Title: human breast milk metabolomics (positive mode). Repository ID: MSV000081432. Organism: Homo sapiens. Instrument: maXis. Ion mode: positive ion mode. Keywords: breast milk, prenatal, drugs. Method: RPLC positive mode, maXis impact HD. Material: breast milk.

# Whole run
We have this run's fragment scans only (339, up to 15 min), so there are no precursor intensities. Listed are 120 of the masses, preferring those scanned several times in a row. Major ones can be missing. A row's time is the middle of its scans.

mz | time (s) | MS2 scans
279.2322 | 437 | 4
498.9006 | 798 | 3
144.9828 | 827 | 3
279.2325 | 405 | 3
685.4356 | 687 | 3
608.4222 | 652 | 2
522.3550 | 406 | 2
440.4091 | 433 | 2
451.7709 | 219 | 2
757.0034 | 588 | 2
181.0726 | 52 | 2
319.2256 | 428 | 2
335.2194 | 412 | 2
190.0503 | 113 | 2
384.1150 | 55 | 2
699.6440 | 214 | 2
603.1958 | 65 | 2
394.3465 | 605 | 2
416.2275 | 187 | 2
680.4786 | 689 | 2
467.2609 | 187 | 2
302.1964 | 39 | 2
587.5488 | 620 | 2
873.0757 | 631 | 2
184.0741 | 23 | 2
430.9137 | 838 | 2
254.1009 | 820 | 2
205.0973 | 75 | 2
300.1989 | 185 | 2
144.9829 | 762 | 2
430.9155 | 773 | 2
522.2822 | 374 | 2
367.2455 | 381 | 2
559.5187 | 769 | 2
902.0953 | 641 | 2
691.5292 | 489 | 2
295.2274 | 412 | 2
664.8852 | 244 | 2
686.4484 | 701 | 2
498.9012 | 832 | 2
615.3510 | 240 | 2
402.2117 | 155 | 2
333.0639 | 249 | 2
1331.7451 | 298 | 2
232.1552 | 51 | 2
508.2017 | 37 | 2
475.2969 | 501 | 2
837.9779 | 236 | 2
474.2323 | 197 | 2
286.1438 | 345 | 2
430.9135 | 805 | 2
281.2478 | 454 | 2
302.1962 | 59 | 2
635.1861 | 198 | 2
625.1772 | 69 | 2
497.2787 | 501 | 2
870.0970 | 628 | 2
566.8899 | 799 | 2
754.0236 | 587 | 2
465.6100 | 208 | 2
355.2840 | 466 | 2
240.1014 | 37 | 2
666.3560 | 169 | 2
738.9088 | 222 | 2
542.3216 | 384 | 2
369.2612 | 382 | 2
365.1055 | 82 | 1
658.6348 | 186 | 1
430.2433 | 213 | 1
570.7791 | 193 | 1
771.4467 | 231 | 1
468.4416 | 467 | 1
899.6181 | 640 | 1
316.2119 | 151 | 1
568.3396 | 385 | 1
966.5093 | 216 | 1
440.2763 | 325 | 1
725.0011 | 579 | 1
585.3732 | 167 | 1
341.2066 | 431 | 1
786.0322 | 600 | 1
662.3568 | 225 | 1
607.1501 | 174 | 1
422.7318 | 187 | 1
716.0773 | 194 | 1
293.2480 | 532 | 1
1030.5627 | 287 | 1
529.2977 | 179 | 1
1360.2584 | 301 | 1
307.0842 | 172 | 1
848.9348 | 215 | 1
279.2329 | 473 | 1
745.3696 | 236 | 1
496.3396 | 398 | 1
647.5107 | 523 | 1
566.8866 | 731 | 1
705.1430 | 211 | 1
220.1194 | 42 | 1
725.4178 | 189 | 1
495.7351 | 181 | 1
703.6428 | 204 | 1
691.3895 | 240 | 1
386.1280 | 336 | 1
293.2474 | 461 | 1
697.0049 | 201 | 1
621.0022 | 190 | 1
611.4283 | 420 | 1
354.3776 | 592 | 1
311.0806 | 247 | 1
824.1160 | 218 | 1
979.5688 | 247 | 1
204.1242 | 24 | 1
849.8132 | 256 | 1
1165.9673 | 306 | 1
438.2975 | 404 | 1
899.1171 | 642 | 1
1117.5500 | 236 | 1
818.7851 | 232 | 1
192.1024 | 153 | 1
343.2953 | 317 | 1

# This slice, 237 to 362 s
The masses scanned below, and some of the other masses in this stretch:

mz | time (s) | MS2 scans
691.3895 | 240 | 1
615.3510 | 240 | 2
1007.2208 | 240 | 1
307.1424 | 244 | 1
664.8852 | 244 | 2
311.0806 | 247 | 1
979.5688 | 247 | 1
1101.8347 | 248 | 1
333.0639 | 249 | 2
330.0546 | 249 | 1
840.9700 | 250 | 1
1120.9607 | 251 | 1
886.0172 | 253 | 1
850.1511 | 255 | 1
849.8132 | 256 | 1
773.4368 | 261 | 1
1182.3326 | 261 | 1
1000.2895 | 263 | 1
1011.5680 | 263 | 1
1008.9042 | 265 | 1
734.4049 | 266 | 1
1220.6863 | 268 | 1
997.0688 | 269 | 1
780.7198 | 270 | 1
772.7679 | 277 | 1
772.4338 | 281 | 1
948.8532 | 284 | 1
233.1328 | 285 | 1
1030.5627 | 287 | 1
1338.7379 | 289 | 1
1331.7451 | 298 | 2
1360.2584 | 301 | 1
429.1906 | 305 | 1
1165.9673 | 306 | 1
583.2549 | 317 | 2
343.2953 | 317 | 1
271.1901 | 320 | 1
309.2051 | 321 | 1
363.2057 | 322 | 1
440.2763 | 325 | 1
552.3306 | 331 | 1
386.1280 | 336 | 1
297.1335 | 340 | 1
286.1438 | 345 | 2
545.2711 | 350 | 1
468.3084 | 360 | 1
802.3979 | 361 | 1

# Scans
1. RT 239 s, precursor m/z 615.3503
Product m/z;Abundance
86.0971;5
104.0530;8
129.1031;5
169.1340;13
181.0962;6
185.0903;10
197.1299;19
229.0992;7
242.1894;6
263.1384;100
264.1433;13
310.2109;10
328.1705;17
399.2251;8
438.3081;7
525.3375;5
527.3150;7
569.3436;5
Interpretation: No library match. Formula candidates: C30H51N2O11+ 0.32. Small ions: 86.0971 C5H12N+.

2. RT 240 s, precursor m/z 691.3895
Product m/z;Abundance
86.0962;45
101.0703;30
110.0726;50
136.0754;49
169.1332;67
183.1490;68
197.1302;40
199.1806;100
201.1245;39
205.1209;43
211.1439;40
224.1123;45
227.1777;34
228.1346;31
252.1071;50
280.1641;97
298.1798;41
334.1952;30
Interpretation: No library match. Formula: undetermined. Small ions: 101.0703 C4H9N2O+, 86.0962 C5H12N+. Often a marker: 86.0962 (leucine or isoleucine immonium); isomers are possible.

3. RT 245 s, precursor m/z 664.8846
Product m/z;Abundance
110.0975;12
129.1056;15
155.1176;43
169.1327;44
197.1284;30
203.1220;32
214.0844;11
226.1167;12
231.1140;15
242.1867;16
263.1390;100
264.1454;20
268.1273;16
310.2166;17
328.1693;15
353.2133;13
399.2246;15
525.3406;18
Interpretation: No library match. Formula: undetermined. Small ions: 110.0975 C7H12N+.

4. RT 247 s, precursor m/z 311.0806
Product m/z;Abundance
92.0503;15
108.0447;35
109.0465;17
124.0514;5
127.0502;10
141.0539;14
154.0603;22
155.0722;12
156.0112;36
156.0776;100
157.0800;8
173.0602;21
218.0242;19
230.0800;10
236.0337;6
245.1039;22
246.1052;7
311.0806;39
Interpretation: Ion formula C12H15N4O4S+; adduct and structure open.
Peak formulas, by exact mass: 92.0503 C6H6N+ | 108.0447 C6H6NO+ | 124.0514 C5H6N3O+ | 127.0502 C5H7N2O2+ | 141.0539 C7H9O3+ | 154.0603 C6H8N3O2+ | 155.0722 C8H11O3+ | 156.0112 C6H6NO2S+ | 156.0776 C6H10N3O2+ | 218.0242 C6H8N3O4S+ | 245.1039 C12H13N4O2+ | 311.0806 C12H15N4O4S+ (precursor)

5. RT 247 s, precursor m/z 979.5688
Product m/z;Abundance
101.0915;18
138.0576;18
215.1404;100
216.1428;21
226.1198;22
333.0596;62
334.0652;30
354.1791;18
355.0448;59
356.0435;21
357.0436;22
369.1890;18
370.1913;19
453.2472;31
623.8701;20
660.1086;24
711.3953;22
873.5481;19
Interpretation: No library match. Formula: undetermined.

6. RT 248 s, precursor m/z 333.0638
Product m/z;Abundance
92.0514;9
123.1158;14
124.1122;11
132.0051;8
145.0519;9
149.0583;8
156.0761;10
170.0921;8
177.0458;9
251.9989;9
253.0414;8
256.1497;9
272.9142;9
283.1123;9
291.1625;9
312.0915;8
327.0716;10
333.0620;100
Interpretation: Ion formula C12H14N4NaO4S+; adduct and structure open. Class: Benzene and substituted derivatives. Another ion of the same compound would help confirm this.
Peak formulas, by exact mass: 92.0514 C3H10NS+ | 149.0583 C7H10NaO2+ | 333.0620 C12H14N4NaO4S+ (precursor)

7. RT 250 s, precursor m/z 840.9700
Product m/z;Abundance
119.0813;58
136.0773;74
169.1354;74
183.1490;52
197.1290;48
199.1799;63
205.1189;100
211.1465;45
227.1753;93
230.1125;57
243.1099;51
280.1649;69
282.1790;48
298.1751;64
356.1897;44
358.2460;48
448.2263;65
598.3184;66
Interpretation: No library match. Formula: undetermined. Small ions: 169.1354 C9H17N2O+.

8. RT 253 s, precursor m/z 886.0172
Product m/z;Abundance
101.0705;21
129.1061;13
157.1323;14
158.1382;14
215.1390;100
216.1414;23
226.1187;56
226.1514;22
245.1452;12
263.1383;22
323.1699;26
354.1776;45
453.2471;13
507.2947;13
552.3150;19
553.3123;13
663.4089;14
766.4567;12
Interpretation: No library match. Formula: undetermined. Small ions: 101.0705 C4H9N2O+.

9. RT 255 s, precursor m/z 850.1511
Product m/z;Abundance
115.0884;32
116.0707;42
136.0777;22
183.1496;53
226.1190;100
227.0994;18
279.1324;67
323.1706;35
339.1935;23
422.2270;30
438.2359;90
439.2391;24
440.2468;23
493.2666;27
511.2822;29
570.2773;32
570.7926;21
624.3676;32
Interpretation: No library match. Formula: undetermined. Small ions: 116.0707 C5H10NO2+, 115.0884 C5H11N2O+.

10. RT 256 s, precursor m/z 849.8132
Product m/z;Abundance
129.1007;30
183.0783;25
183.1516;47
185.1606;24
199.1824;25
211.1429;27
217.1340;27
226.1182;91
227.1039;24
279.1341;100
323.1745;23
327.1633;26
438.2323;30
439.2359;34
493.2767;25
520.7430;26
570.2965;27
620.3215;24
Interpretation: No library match. Formula: undetermined.

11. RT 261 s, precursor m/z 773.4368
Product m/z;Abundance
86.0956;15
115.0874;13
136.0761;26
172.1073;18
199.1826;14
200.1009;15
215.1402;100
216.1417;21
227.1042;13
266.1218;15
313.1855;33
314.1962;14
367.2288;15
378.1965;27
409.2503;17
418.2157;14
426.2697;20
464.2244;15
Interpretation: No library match. Formula: undetermined. Small ions: 115.0874 C5H11N2O+, 86.0956 C5H12N+. Often a marker: 86.0956 (leucine or isoleucine immonium); isomers are possible.

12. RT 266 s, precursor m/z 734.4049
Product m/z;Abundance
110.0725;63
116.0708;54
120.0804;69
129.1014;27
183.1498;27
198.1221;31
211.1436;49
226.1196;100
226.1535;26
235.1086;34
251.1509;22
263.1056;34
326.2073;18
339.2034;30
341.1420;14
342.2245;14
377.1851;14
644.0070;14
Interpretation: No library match. Formula: undetermined. Small ions: 116.0708 C5H10NO2+.

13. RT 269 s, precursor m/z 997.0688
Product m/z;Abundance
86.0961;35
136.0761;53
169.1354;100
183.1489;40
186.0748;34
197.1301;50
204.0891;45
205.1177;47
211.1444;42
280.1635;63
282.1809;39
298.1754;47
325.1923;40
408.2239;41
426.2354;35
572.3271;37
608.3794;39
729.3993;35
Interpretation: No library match. Formula: undetermined. Small ions: 169.1354 C9H17N2O+, 86.0961 C5H12N+. Often a marker: 86.0961 (leucine or isoleucine immonium); isomers are possible.

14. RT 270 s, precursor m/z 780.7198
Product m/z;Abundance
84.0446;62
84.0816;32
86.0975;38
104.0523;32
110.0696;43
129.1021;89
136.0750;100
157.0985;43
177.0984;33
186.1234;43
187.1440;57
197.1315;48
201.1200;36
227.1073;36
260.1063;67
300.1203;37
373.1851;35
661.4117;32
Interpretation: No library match. Formula: undetermined. Small ions: 86.0975 C5H12N+, 84.0816 C5H10N+. Often a marker: 86.0975 (leucine or isoleucine immonium), 84.0816 (lysine or pipecolate immonium); isomers are possible.

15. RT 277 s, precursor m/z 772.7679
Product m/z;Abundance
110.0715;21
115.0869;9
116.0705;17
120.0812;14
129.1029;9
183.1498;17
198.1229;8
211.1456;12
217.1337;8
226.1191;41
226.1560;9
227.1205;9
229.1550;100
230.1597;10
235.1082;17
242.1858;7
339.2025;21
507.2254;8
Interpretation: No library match. Formula: undetermined. Small ions: 116.0705 C5H10NO2+, 115.0869 C5H11N2O+.

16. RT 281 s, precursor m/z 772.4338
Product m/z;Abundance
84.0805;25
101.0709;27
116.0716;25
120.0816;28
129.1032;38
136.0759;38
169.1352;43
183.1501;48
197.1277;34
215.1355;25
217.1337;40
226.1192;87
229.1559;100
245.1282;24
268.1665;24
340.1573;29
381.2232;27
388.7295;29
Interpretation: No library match. Formula: undetermined. Small ions: 120.0816 C8H10N+, 116.0716 C5H10NO2+, 101.0709 C4H9N2O+, 84.0805 C5H10N+. Often a marker: 120.0816 (phenylalanine immonium), 84.0805 (lysine or pipecolate immonium); isomers are possible.

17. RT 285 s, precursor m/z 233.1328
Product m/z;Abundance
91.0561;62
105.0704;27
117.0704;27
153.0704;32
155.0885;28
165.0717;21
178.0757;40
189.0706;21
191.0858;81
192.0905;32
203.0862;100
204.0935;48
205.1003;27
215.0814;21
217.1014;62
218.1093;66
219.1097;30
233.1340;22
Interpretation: Ion formula C18H17+; adduct and structure open.
Peak formulas, by exact mass: 105.0704 C8H9+ | 117.0704 C9H9+ | 153.0704 C12H9+ | 165.0717 C13H9+ | 189.0706 C15H9+ | 191.0858 C15H11+ | 203.0862 C16H11+ | 205.1003 C16H13+ | 217.1014 C17H13+ | 233.1340 C18H17+ (precursor)

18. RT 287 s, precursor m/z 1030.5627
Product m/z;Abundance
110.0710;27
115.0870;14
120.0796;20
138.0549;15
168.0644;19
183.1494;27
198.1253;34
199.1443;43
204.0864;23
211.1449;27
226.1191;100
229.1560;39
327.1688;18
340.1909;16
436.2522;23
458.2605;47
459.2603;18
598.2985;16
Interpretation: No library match. Formula: undetermined. Small ions: 115.0870 C5H11N2O+.

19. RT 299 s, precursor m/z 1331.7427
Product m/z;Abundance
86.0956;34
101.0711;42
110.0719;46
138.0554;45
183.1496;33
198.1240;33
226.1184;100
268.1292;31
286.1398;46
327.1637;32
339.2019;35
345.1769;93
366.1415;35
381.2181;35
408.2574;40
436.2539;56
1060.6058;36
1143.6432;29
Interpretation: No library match. Formula: undetermined. Small ions: 101.0711 C4H9N2O+, 86.0956 C5H12N+. Often a marker: 86.0956 (leucine or isoleucine immonium); isomers are possible.

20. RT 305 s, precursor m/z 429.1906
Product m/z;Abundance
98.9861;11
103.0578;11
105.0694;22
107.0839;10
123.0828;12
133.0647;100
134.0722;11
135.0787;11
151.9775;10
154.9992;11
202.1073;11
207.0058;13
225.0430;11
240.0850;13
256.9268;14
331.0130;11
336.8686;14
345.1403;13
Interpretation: Best ion formula, uncertain: C22H30NaO7+. Another ion of the same compound would help confirm this.
Peak formulas, by exact mass: 133.0647 C9H9O+ | 135.0787 C7H12NaO+

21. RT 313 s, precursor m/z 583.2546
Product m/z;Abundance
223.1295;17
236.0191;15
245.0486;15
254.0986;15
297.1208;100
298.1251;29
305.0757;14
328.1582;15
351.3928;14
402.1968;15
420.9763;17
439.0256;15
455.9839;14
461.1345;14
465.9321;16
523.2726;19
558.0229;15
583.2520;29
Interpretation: Best ion formula, uncertain: C33H35N4O6+.
Peak formulas, by exact mass: 223.1295 C8H19N2O5+ | 236.0191 C10H6NO6+ | 254.0986 C19H12N+ | 297.1208 C12H17N4O5+ | 305.0757 C14H13N2O6+ | 402.1968 C28H24N3+ | 583.2520 C33H35N4O6+ (precursor)

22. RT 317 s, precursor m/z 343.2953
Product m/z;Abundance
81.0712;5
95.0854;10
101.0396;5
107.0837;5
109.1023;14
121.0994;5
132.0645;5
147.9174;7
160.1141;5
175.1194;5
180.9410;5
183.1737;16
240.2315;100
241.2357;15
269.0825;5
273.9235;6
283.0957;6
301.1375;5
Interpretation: Ion formula C19H39N2O3+; adduct and structure open.
Peak formulas, by exact mass: 81.0712 C6H9+ | 95.0854 C7H11+ | 101.0396 C8H5+ | 109.1023 C8H13+ | 132.0645 C5H10NO3+ | 160.1141 C11H14N+ | 183.1737 C12H23O+ | 240.2315 C15H30NO+

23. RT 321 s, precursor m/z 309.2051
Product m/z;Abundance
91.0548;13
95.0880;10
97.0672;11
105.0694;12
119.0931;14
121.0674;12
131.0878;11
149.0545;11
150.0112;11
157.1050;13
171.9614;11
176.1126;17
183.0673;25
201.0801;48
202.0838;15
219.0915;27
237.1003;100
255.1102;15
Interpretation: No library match. Formula: undetermined. Small ions: 91.0548 C7H7+.

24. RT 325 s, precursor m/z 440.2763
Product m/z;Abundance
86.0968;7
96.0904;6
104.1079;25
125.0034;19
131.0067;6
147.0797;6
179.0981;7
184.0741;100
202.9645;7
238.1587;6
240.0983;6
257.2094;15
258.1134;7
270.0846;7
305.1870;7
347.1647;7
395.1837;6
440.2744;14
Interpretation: Fragments are those of a lysophosphatidylcholine. Mass fits LPC 12:0, C20H42NO7P, as [M+H]+.
Peak formulas, by exact mass: 86.0968 C5H12N+ | 104.1079 C5H14NO+ | 147.0797 C10H11O+ | 184.0741 C5H15NO4P+ | 240.0983 C8H19NO5P+ | 257.2094 C15H29O3+ | 258.1134 C8H21NO6P+ | 305.1870 C15H30O4P+ | 440.2744 C20H43NO7P+ (precursor)

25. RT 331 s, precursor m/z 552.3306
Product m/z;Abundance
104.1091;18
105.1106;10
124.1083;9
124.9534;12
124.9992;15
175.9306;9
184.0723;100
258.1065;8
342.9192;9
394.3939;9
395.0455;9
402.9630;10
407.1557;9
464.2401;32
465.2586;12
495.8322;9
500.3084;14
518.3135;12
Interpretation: Best ion formula, uncertain: C26H51NO9P+.
Peak formulas, by exact mass: 124.9992 C2H6O4P+ | 184.0723 C5H15NO4P+ | 464.2401 C21H39NO8P+ | 465.2586 C22H42O8P+

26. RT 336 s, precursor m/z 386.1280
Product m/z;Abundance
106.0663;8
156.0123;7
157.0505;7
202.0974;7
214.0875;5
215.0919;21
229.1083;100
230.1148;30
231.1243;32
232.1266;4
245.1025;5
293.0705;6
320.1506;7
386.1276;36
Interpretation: Level 3: related to the [M+H]+ ion of Sulfapyrazole, Cc1cc(NS(=O)(=O)c2ccc(N)cc2)n(-c2ccccc2)n1, with +C2H3NO (+57.0215 Da). Ion C18H20N5O3S+, neutral C18H19N5O3S. The formula is firmer than the structure.
Peak formulas, by exact mass: 106.0663 C7H8N+ | 156.0123 C6H6NO2S+ | 202.0974 C11H12N3O+ | 215.0919 C11H11N4O+ | 229.1083 C12H13N4O+ | 231.1243 C12H15N4O+ | 386.1276 C18H20N5O3S+ (precursor)

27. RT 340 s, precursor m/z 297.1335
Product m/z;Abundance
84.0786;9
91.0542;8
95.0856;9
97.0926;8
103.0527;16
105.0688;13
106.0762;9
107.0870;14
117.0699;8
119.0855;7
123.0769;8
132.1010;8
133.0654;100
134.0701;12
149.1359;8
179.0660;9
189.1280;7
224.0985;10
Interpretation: Best ion formula, uncertain: C15H21O6+.
Peak formulas, by exact mass: 91.0542 C7H7+ | 95.0856 C7H11+ | 105.0688 C8H9+ | 107.0870 C8H11+ | 117.0699 C9H9+ | 119.0855 C9H11+ | 133.0654 C9H9O+ | 189.1280 C13H17O+

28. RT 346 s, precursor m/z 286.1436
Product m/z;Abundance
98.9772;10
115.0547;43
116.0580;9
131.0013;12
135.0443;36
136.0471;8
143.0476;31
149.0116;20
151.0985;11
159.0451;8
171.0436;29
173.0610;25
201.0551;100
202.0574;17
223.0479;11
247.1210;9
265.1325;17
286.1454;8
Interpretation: [M+H]+ of C17H19NO3, probably Piperine, O=C(C=CC=Cc1ccc2c(c1)OCO2)N1CCCCC1.
Chance of each structure for C17H19NO3 [M+H]+: Piperine, O=C(C=CC=Cc1ccc2c(c1)OCO2)N1CCCCC1, p=0.88 | other, p=0.12
Peak formulas, by exact mass: 115.0547 C9H7+ | 135.0443 C8H7O2+ | 159.0451 C10H7O2+ | 171.0436 C11H7O2+ | 173.0610 C11H9O2+ from *C=CC=Cc1ccc2c(c1)OCO2 | 201.0551 C12H9O3+ from *C(=O)C=CC=Cc1ccc2c(c1)OCO2 | 286.1454 C17H20NO3+ (precursor)

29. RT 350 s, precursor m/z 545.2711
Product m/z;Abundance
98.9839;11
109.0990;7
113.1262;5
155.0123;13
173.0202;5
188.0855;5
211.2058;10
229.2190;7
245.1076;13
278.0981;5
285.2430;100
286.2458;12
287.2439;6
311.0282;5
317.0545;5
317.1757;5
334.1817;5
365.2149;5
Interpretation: A weak lead: LPI 14:0, C23H45O12P, [M+H]+.
Peak formulas, by exact mass: 98.9839 H4O4P+ | 173.0202 C3H10O6P+ | 211.2058 C14H27O+ | 229.2190 C14H29O2+ | 285.2430 C17H33O3+ | 317.1757 C12H30O7P+ | 365.2149 C17H33O8+

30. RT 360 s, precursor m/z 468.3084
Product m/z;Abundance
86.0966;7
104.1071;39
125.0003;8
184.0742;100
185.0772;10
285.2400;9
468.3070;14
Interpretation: LPC 14:0, C22H46NO7P, [M+H]+; lysophosphatidylcholine by its class-specific fragments.
Peak formulas, by exact mass: 86.0966 C5H12N+ | 104.1071 C5H14NO+ | 125.0003 C2H6O4P+ | 468.3070 C22H47NO7P+ (precursor)

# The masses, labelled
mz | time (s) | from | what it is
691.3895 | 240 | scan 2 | unknown
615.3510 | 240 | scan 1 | unknown
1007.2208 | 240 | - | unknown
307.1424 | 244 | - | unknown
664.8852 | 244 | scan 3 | unknown
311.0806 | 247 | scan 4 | C12H15N4O4S+
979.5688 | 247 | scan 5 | unknown
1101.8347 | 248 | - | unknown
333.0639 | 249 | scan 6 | probably C12H14N4NaO4S+
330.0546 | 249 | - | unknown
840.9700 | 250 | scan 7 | unknown
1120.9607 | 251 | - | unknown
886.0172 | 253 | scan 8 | unknown
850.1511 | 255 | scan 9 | unknown
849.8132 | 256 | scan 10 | unknown
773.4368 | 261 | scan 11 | unknown
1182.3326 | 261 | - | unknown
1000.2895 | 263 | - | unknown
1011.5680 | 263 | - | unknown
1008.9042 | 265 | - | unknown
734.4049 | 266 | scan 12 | unknown
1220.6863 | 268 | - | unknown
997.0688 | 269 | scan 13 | unknown
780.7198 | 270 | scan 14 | unknown
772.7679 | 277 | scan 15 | unknown
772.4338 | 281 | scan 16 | unknown
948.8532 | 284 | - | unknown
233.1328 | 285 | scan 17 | C18H17+
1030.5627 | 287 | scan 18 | unknown
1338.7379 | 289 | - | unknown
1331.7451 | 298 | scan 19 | unknown
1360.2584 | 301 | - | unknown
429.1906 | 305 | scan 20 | tentatively C22H30NaO7+
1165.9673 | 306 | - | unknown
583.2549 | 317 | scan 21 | tentatively C33H35N4O6+
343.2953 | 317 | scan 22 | C19H39N2O3+
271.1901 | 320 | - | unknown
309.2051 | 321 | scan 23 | unknown
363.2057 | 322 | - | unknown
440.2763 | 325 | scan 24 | LPC 12:0, C20H42NO7P [M+H]+
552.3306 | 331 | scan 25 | tentatively C26H51NO9P+
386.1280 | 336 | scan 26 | probably C18H19N5O3S [M+H]+
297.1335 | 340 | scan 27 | tentatively C15H21O6+
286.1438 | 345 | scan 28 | likely Piperine, C17H19NO3 [M+H]+
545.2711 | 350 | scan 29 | tentatively LPI 14:0, C23H45O12P [M+H]+
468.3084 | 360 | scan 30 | LPC 14:0, C22H46NO7P [M+H]+
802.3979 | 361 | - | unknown